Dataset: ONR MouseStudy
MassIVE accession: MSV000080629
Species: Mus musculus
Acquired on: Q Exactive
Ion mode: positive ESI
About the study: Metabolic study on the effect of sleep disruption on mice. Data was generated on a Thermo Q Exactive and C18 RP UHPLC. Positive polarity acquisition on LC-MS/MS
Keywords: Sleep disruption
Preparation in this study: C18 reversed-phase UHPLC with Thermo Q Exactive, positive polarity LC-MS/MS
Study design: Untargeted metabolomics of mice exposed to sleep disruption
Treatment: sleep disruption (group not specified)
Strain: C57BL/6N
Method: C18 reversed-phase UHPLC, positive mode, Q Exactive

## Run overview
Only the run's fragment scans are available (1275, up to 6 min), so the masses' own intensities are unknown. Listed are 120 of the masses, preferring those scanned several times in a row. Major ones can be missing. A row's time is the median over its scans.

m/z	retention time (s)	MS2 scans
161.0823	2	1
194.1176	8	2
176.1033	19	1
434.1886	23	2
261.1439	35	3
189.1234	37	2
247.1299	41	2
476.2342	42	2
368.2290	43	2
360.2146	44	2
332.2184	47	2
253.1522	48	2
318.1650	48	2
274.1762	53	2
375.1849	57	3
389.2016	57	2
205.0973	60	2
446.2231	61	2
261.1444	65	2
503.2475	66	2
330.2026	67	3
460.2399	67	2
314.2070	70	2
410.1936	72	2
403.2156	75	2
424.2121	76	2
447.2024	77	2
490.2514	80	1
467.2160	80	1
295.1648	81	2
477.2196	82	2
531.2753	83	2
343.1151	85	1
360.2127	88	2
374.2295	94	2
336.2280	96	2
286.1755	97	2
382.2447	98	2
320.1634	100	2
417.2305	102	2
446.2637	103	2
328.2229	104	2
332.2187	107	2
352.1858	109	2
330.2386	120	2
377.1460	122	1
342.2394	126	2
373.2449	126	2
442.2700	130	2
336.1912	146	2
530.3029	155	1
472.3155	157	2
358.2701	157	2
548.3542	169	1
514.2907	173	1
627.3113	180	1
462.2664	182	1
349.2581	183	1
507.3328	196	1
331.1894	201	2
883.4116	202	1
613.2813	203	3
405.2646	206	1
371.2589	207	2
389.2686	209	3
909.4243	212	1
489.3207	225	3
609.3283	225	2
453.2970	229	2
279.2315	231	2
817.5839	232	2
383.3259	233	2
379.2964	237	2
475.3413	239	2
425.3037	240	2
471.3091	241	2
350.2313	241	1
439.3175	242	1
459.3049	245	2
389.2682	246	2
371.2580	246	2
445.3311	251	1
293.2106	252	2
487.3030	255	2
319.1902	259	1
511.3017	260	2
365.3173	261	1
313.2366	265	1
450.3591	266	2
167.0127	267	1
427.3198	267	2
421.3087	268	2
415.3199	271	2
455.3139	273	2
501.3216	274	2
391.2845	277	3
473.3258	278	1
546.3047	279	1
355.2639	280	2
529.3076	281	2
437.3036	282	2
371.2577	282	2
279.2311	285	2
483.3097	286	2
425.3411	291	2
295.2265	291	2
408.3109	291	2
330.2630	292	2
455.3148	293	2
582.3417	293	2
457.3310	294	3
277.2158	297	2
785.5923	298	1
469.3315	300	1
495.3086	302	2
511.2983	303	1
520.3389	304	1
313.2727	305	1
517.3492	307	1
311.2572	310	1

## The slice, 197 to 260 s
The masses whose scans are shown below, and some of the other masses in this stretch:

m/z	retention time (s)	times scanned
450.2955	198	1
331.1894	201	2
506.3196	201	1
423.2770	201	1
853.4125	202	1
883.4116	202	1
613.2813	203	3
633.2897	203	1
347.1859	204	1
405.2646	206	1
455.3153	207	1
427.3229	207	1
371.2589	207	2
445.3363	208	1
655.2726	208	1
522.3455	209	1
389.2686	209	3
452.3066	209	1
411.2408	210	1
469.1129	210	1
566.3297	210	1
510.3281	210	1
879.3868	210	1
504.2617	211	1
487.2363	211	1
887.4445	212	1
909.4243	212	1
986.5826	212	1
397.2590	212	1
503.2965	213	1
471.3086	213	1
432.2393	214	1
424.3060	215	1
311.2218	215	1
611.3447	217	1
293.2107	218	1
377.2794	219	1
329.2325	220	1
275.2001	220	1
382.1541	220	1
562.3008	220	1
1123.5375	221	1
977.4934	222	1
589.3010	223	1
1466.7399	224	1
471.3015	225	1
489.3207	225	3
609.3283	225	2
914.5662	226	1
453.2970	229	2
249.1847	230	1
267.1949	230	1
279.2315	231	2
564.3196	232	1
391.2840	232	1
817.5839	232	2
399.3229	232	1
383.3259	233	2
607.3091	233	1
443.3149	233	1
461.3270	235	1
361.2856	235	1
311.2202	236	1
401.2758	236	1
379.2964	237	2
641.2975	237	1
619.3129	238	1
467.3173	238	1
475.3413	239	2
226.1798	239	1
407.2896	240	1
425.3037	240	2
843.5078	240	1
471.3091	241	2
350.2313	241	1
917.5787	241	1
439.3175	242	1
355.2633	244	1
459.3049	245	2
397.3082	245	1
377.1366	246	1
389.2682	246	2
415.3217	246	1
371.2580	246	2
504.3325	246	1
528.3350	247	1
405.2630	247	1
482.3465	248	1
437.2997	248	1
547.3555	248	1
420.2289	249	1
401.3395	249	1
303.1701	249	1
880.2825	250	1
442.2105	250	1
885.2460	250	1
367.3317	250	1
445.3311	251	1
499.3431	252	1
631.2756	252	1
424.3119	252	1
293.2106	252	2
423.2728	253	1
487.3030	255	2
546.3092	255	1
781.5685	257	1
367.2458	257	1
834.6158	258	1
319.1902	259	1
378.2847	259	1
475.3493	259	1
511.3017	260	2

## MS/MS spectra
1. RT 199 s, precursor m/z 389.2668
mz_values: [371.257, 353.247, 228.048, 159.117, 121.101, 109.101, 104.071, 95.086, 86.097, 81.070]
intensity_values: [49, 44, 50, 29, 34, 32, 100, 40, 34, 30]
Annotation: Neutral losses: H2O to 371.257, 2 H2O to 353.247. Low-mass fragments fit 159.117 C12H15+, 121.101 C9H13+, 109.101 C8H13+, 104.071 C4H10NO2+, 95.086 C7H11+, 86.097 C5H12N+, 81.070 C6H9+. No confident formula. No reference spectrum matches.

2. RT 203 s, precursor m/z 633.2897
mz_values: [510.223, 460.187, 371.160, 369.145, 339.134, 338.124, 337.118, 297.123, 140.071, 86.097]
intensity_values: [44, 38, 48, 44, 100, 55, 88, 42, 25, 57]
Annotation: Likely C=CC1=C(C)C(Cc2[nH]c(C3c4[nH]c(CC5NC(=O)C(C)=C5CCO)c(C)c4C(=O)C3C(=O)OC)c(CCC(=O)O)c2C)NC1=O (C34H40N4O8, [M+H]+).
Ranked candidates for C34H40N4O8 [M+H]+: C=CC1=C(C)C(Cc2[nH]c(C3c4[nH]c(CC5NC(=O)C(C)=C5CCO)c(C)c4C(=O)C3C(=O)OC)c(CCC(=O)O)c2C)NC1=O, p=71%; not listed, p=29%
Peaks: m/z 86.097 C5H12N+; m/z 140.071 C7H10NO2+; m/z 297.123 C17H17N2O3+; m/z 337.118 C19H17N2O4+; m/z 338.124 C16H20NO7+; m/z 339.134 C19H19N2O4+; m/z 369.145 C20H21N2O5+; m/z 371.160 C20H23N2O5+; m/z 460.187 C26H26N3O5+ (loss of C8H15NO3); m/z 510.223 C27H32N3O7+ (loss of C7H9NO)

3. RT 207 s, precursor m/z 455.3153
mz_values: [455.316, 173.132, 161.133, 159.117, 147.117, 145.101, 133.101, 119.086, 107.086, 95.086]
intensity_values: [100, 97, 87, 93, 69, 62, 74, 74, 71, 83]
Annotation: Low-mass fragments fit 173.132 C13H17+, 161.133 C12H17+, 159.117 C12H15+, 147.117 C11H15+, 145.101 C11H13+, 133.101 C10H13+, 119.086 C9H11+, 107.086 C8H11+, 95.086 C7H11+. No confident formula. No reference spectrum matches.

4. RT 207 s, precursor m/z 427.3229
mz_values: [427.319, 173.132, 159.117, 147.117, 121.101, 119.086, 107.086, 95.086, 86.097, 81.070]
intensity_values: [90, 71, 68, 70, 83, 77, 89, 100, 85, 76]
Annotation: Low-mass fragments fit 173.132 C13H17+, 159.117 C12H15+, 147.117 C11H15+, 121.101 C9H13+, 119.086 C9H11+, 107.086 C8H11+, 95.086 C7H11+, 86.097 C5H12N+, 81.070 C6H9+. No confident formula. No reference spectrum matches.

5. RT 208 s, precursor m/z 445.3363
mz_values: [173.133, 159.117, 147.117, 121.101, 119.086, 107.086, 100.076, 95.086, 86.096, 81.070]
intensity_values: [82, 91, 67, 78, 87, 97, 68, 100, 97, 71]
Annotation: Low-mass fragments fit 173.133 C13H17+, 159.117 C12H15+, 147.117 C11H15+, 121.101 C9H13+, 119.086 C9H11+, 107.086 C8H11+, 95.086 C7H11+, 86.096 C5H12N+, 81.070 C6H9+. Candidate ion formulas, none certain: C22H45N4O5+ 0.17. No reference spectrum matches.

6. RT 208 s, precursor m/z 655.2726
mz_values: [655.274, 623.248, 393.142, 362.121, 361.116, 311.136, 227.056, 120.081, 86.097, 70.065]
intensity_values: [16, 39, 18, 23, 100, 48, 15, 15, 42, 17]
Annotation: Appears at about the same time as scan 2, and the two masses fit one molecule, C34H40N4O8, as [M+H]+ there and [M+Na]+ here. The ion is then C34H40N4NaO8+.
Ranked candidates for C34H40N4O8 [M+Na]+: C=CC1=C(C)C(Cc2[nH]c(C3c4[nH]c(CC5NC(=O)C(C)=C5CCO)c(C)c4C(=O)C3C(=O)OC)c(CCC(=O)O)c2C)NC1=O, p=44%; not listed, p=56%
Peaks: m/z 70.065 C4H8N+; m/z 86.097 C5H12N+; m/z 623.248 C33H36N4NaO7+ (loss of CH4O); m/z 655.274 precursor

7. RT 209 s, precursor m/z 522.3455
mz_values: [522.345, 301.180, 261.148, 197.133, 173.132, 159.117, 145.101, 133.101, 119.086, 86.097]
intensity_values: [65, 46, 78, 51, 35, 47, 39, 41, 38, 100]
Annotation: Low-mass fragments fit 173.132 C13H17+, 159.117 C12H15+, 145.101 C11H13+, 133.101 C10H13+, 119.086 C9H11+, 86.097 C5H12N+. No confident formula. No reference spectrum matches.

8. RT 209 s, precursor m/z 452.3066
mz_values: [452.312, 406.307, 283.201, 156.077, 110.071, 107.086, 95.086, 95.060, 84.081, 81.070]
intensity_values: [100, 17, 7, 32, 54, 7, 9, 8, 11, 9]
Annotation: Low-mass fragments fit 107.086 C8H11+, 95.086 C7H11+, 95.060 C5H7N2+, 84.081 C5H10N+, 81.070 C6H9+. No confident formula. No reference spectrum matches.

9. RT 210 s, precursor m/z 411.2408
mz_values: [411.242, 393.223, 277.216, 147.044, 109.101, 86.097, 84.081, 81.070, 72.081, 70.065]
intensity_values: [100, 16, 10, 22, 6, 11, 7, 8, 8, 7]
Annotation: Low-mass fragments fit 109.101 C8H13+, 86.097 C5H12N+, 84.081 C5H10N+, 81.070 C6H9+, 72.081 C4H10N+, 70.065 C4H8N+. No confident formula. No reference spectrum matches.

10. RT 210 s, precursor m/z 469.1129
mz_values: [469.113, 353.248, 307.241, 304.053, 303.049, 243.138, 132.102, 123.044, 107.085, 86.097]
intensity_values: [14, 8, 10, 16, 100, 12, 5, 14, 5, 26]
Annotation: Low-mass fragments fit 132.102 C6H14NO2+, 107.085 C8H11+, 86.097 C5H12N+. No confident formula. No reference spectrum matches.

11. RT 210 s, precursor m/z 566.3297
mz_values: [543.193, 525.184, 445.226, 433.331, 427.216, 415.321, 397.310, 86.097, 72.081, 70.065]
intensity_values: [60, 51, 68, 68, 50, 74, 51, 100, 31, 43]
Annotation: Low-mass fragments fit 86.097 C5H12N+, 72.081 C4H10N+, 70.065 C4H8N+. No confident formula. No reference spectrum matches.

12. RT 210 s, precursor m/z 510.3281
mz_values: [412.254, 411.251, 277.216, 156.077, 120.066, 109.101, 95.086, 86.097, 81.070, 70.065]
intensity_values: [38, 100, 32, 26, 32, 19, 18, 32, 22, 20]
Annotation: Ion formula C24H48NO10+; adduct and structure open.
Peaks: m/z 81.070 C6H9+; m/z 95.086 C7H11+; m/z 109.101 C8H13+; m/z 277.216 C18H29O2+

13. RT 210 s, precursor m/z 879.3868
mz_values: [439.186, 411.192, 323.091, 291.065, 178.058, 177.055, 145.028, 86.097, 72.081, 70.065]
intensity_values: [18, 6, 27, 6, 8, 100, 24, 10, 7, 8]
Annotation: Low-mass fragments fit 86.097 C5H12N+, 72.081 C4H10N+, 70.065 C4H8N+. No confident formula. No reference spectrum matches.

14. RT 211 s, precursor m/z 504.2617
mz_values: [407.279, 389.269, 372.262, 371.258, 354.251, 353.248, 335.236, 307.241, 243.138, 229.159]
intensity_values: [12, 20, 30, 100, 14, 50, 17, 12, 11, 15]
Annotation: Ion formula C24H42NO8S+; adduct and structure open.

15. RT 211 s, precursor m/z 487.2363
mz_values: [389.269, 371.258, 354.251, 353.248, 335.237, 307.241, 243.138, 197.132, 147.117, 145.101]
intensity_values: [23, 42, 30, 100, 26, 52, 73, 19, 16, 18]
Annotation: Low-mass fragments fit 147.117 C11H15+, 145.101 C11H13+. No confident formula. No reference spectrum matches.

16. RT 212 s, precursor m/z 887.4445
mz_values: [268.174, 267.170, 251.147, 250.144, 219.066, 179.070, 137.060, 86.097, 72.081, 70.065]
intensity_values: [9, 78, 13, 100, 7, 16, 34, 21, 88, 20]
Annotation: Low-mass fragments fit 86.097 C5H12N+, 72.081 C4H10N+, 70.065 C4H8N+. No confident formula. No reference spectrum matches.

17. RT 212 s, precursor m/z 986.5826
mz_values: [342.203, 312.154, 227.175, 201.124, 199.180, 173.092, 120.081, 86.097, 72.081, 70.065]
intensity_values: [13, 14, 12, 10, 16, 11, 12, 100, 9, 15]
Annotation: Low-mass fragments fit 86.097 C5H12N+, 72.081 C4H10N+, 70.065 C4H8N+. No confident formula. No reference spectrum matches.

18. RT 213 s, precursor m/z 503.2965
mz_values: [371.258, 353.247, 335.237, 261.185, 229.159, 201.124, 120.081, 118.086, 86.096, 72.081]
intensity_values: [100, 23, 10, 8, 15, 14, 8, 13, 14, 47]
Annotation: Low-mass fragments fit 118.086 C5H12NO2+, 86.096 C5H12N+, 72.081 C4H10N+. No confident formula. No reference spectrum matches.

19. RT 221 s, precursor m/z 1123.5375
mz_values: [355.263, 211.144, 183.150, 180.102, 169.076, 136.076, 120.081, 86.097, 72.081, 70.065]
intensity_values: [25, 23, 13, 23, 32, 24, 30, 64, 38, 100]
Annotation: Low-mass fragments fit 136.076 C8H10NO+, 86.097 C5H12N+, 72.081 C4H10N+, 70.065 C4H8N+. No confident formula. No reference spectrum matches.

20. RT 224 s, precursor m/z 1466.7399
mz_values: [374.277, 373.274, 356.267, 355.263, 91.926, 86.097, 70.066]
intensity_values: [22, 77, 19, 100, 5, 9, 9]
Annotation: Low-mass fragments fit 86.097 C5H12N+, 70.066 C4H8N+. No confident formula. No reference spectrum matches.

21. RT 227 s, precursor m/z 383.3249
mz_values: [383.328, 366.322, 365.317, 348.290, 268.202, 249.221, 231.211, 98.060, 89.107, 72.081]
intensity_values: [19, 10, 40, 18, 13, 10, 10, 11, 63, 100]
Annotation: Tentatively the lipid FA 18:2;O2 amide of putrescine (C22H42N2O3, [M+H]+).
Peaks: m/z 72.081 C4H10N+; m/z 89.107 C4H13N2+; m/z 98.060 C5H8NO+; m/z 249.221 C17H29O+ (loss of C5H14N2O2); m/z 348.290 C22H38NO2+ (loss of H2O + NH3); m/z 365.317 C22H41N2O2+ (loss of H2O); m/z 383.328 precursor

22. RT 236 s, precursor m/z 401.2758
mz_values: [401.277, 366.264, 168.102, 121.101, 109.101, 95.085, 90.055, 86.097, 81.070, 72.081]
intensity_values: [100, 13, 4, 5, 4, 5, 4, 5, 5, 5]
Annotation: Candidate ion formulas, none certain: C19H37N4O5+ 0.78. If right, neutral C19H36N4O5, [M+H]+. If C19H37N4O5+: fragment formulas: 168.102 C9H14NO2+, 121.101 C9H13+, 109.101 C8H13+, 95.085 C7H11+, 90.055 C3H8NO2+, 86.097 C5H12N+, 81.070 C6H9+, 72.081 C4H10N+. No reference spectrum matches.

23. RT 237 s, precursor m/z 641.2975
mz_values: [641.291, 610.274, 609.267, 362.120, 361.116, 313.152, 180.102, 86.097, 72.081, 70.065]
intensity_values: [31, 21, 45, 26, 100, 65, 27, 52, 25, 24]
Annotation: Low-mass fragments fit 86.097 C5H12N+, 72.081 C4H10N+, 70.065 C4H8N+. No confident formula. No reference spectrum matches.

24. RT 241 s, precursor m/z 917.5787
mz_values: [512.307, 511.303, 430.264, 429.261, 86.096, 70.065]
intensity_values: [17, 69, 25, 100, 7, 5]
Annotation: Low-mass fragments fit 86.096 C5H12N+, 70.065 C4H8N+. No confident formula. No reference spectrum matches.

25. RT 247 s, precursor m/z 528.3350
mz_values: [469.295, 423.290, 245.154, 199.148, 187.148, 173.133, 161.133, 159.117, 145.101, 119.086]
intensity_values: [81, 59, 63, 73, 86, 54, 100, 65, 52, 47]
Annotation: Ion formula probably C28H50NO6S+. Likely class: Steroids and steroid derivatives.
Peaks: m/z 119.086 C9H11+; m/z 145.101 C11H13+; m/z 159.117 C12H15+; m/z 161.133 C12H17+; m/z 173.133 C13H17+; m/z 187.148 C14H19+; m/z 199.148 C15H19+; m/z 245.154 C16H21O2+; m/z 423.290 C28H39O3+

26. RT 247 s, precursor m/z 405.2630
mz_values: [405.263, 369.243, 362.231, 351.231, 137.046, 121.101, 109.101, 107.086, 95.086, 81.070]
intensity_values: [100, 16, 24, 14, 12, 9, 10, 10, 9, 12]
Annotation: Neutral losses: 2 H2O to 369.243, 3 H2O to 351.231. Low-mass fragments fit 121.101 C9H13+, 109.101 C8H13+, 107.086 C8H11+, 95.086 C7H11+, 81.070 C6H9+. No confident formula. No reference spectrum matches.

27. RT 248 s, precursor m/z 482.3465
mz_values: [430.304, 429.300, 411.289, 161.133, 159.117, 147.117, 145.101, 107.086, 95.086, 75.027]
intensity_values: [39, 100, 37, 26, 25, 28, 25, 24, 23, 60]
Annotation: Ion C27H48NO6+, likely [M+NH4]+ of C27H44O6; structure open. Likely class: Steroids and steroid derivatives.
Peaks: m/z 95.086 C7H11+; m/z 107.086 C8H11+; m/z 145.101 C11H13+; m/z 147.117 C11H15+; m/z 159.117 C12H15+; m/z 161.133 C12H17+; m/z 411.289 C27H39O3+; m/z 429.300 C27H41O4+ (loss of 2 H2O + NH3)

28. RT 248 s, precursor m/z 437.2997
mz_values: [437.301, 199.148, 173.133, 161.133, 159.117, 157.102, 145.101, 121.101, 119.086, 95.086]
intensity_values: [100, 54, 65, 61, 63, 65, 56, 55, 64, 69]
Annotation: Ion formula probably C27H42NaO3+. Another ion of the same compound would help confirm this.
Peaks: m/z 95.086 C7H11+; m/z 119.086 C9H11+; m/z 121.101 C9H13+; m/z 145.101 C11H13+; m/z 157.102 C12H13+; m/z 159.117 C12H15+; m/z 161.133 C12H17+; m/z 173.133 C13H17+; m/z 199.148 C15H19+; m/z 437.301 precursor

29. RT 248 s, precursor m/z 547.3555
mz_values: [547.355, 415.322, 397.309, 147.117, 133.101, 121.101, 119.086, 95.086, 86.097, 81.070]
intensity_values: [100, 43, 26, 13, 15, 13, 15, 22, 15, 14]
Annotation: Low-mass fragments fit 147.117 C11H15+, 133.101 C10H13+, 121.101 C9H13+, 119.086 C9H11+, 95.086 C7H11+, 86.097 C5H12N+, 81.070 C6H9+. Candidate ion formulas, none certain: C31H51N2O4S+ 0.32. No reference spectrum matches.

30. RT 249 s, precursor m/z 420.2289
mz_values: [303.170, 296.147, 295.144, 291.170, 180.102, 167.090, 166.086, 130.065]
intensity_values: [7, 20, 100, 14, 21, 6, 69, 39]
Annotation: Ion formula probably C25H30N3O3+.
Peaks: m/z 130.065 C9H8N+; m/z 166.086 C9H12NO2+; m/z 180.102 C10H14NO2+; m/z 291.170 C16H23N2O3+ (loss of C9H7N); m/z 295.144 C18H19N2O2+ (loss of C7H11NO); m/z 303.170 C17H23N2O3+ (loss of C8H7N)

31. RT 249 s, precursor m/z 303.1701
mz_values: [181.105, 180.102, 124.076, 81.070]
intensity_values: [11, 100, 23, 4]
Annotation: Ion formula probably C17H23N2O3+.
Peaks: m/z 81.070 C6H9+; m/z 124.076 C7H10NO+ (loss of C10H13NO2); m/z 180.102 C10H14NO2+ (loss of C7H9NO)

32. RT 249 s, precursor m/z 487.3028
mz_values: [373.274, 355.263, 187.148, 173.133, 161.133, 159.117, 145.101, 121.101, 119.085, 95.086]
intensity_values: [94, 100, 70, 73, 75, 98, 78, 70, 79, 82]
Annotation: Ion formula C29H43O6+; adduct and structure open. This scan alone may not settle the call.
Peaks: m/z 95.086 C7H11+; m/z 119.085 C9H11+; m/z 121.101 C9H13+; m/z 145.101 C11H13+; m/z 159.117 C12H15+; m/z 161.133 C12H17+; m/z 173.133 C13H17+; m/z 187.148 C14H19+; m/z 355.263 C24H35O2+ (loss of C5H8O4); m/z 373.274 C24H37O3+ (loss of C5H6O3)

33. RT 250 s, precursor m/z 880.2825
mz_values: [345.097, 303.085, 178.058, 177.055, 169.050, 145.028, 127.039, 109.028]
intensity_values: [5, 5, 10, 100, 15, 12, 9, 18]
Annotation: Tentatively COc1cc(C=CC(=O)OCC2OC(COC(C)=O)(OC3OC(COC(C)=O)C(O)C(OC(C)=O)C3OC(C)=O)C(OC(=O)C=Cc3ccc(O)c(OC)c3)C2O)ccc1O or a related isomer (C40H46O21, [M+NH4]+).
Peaks: m/z 109.028 C6H5O2+; m/z 127.039 C6H7O3+; m/z 145.028 C9H5O2+; m/z 169.050 C8H9O4+; m/z 177.055 C10H9O3+; m/z 303.085 C16H15O6+; m/z 345.097 C18H17O7+

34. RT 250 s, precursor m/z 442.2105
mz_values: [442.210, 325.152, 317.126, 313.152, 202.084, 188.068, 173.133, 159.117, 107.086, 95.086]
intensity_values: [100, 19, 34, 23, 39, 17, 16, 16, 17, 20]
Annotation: Ion formula probably C25H29N3NaO3+.
Peaks: m/z 95.086 C7H11+; m/z 107.086 C8H11+; m/z 159.117 C12H15+; m/z 173.133 C13H17+; m/z 188.068 C9H11NNaO2+; m/z 202.084 C10H13NNaO2+; m/z 313.152 C16H22N2NaO3+ (loss of C9H7N); m/z 317.126 C18H18N2NaO2+ (loss of C7H11NO); m/z 325.152 C17H22N2NaO3+ (loss of C8H7N); m/z 442.210 precursor

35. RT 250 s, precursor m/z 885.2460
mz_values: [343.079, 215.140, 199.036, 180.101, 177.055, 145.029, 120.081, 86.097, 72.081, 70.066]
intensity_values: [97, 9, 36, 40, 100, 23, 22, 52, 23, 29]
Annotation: Low-mass fragments fit 86.097 C5H12N+, 72.081 C4H10N+, 70.066 C4H8N+. No confident formula. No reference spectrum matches.

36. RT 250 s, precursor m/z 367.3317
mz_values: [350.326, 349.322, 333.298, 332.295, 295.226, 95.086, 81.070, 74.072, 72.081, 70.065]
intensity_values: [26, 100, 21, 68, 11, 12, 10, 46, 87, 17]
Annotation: Tentatively the lipid FA 18:2;O amide of putrescine (C22H42N2O2, [M+H]+).
Peaks: m/z 70.065 C4H8N+; m/z 72.081 C4H10N+; m/z 81.070 C6H9+; m/z 95.086 C7H11+; m/z 332.295 C22H38NO+ (loss of H2O + NH3); m/z 349.322 C22H41N2O+ (loss of H2O)

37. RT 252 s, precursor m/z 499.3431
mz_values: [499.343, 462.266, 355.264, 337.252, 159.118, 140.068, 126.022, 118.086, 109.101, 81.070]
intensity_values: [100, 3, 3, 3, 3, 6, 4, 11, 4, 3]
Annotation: Low-mass fragments fit 159.118 C12H15+, 118.086 C5H12NO2+, 109.101 C8H13+, 81.070 C6H9+. No confident formula. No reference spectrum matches.

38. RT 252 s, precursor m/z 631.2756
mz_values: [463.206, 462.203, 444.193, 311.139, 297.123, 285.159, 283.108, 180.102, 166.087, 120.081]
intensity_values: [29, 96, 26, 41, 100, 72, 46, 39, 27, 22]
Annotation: No confident formula. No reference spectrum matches.

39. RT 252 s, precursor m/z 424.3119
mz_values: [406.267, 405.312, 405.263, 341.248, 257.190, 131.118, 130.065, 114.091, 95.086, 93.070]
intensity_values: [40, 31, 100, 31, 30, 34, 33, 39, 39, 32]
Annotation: Low-mass fragments fit 130.065 C9H8N+, 95.086 C7H11+, 93.070 C7H9+. No confident formula. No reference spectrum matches.

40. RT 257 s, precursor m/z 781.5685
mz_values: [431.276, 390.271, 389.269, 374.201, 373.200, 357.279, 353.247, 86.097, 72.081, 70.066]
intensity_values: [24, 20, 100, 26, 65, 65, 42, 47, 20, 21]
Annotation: Low-mass fragments fit 86.097 C5H12N+, 72.081 C4H10N+, 70.066 C4H8N+. No confident formula. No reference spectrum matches.

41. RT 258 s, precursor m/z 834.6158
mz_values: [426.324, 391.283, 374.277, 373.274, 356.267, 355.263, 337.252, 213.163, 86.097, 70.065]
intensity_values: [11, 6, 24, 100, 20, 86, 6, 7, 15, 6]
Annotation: Low-mass fragments fit 86.097 C5H12N+, 70.065 C4H8N+. No confident formula. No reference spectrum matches.

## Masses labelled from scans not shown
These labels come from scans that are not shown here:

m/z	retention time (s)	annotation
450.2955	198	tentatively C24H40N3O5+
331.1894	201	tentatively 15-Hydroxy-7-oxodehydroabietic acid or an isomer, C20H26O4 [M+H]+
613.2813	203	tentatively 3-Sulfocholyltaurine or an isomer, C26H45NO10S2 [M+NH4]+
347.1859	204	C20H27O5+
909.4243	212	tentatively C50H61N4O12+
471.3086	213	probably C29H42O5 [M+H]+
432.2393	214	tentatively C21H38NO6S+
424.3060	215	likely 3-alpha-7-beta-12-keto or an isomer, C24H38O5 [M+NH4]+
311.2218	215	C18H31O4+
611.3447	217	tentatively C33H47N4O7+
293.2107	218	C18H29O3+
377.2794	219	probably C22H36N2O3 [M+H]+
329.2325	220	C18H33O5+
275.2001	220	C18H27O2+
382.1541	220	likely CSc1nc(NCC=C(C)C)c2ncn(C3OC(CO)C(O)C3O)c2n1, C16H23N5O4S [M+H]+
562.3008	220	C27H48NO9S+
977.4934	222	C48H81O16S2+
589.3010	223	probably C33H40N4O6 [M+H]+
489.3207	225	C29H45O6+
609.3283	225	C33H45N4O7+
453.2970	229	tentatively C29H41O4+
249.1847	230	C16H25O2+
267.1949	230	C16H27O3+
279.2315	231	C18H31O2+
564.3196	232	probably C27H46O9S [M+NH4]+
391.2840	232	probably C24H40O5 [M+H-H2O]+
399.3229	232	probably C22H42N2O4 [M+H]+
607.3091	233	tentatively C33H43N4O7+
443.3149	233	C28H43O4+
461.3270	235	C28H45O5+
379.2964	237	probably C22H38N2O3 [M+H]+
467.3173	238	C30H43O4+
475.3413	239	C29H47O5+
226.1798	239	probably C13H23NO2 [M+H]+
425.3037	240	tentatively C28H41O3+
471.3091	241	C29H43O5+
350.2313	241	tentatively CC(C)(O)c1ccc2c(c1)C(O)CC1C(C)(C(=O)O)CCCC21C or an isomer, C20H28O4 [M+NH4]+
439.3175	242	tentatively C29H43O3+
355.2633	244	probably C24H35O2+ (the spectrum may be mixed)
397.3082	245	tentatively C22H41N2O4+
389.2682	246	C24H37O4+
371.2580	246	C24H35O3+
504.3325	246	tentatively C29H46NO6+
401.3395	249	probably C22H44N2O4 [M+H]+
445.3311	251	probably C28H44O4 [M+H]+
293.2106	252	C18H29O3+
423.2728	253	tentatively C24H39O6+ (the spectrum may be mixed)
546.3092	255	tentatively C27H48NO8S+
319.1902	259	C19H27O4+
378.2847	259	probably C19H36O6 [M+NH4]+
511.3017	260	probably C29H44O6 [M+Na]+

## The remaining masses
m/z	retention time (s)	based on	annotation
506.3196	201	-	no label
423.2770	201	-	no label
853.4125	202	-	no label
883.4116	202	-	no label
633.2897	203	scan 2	likely C=CC1=C(C)C(Cc2[nH]c(C3c4[nH]c(CC5NC(=O)C(C)=C5CCO)c(C)c4C(=O)C3C(=O)OC)c(CCC(=O)O)c2C)NC1=O, C34H40N4O8 [M+H]+
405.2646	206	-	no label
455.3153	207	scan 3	no label
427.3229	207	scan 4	no label
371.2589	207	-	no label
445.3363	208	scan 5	no label
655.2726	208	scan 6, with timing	probably [M+Na]+ of the molecule that gives 633.2897 (C34H40N4O8)
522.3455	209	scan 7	no label
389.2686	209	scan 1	no label
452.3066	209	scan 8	no label
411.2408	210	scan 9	no label
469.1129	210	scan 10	no label
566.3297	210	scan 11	no label
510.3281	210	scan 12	C24H48NO10+
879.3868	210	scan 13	no label
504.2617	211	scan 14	probably C24H42NO8S+
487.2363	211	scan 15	no label
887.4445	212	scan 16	no label
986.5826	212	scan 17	no label
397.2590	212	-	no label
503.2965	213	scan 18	no label
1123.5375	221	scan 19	no label
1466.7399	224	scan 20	no label
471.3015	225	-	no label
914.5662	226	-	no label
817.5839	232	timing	probably [2M+H]+ of the molecule that gives 391.2840 (C24H40O5)
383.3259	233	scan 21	tentatively FA 18:2;O2 amide of putrescine, C22H42N2O3 [M+H]+
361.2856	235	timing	probably [M+H-H2O]+ of the molecule that gives 379.2964 (C22H38N2O3)
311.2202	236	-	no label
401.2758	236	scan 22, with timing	probably [M+Na]+ of the molecule that gives 379.2964 (C22H38N2O3)
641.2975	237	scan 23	no label
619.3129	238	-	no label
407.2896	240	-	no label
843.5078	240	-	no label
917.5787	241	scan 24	no label
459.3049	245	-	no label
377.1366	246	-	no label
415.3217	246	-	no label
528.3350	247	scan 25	tentatively C28H50NO6S+
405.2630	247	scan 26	no label
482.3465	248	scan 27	probably C27H44O6 [M+NH4]+
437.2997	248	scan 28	tentatively C27H42NaO3+
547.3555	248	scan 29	no label
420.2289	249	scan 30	tentatively C25H30N3O3+
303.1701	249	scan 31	tentatively C17H23N2O3+
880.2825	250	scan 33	tentatively COc1cc(C=CC(=O)OCC2OC(COC(C)=O)(OC3OC(COC(C)=O)C(O)C(OC(C)=O)C3OC(C)=O)C(OC(=O)C=Cc3ccc(O)c(OC)c3)C2O)ccc1O or an isomer, C40H46O21 [M+NH4]+
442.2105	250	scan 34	tentatively C25H29N3NaO3+
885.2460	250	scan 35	no label
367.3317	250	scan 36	tentatively FA 18:2;O amide of putrescine, C22H42N2O2 [M+H]+
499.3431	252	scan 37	no label
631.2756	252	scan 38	no label
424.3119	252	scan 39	no label
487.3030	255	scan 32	probably C29H43O6+
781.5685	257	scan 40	no label
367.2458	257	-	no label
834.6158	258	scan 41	no label
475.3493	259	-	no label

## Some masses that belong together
- At 203 s, 2 masses probably come from one molecule, likely C=CC1=C(C)C(Cc2[nH]c(C3c4[nH]c(CC5NC(=O)C(C)=C5CCO)c(C)c4C(=O)C3C(=O)OC)c(CCC(=O)O)c2C)NC1=O (C34H40N4O8): 633.2897 [M+H]+ and 655.2726 [M+Na]+.
- At 232 s, 2 masses probably come from one molecule, C24H40O5: 391.2840 [M+H-H2O]+ and 817.5839 [2M+H]+.
- At 237 s, 3 masses probably come from one molecule, C22H38N2O3: 379.2964 [M+H]+, 401.2758 [M+Na]+ and 361.2856 [M+H-H2O]+.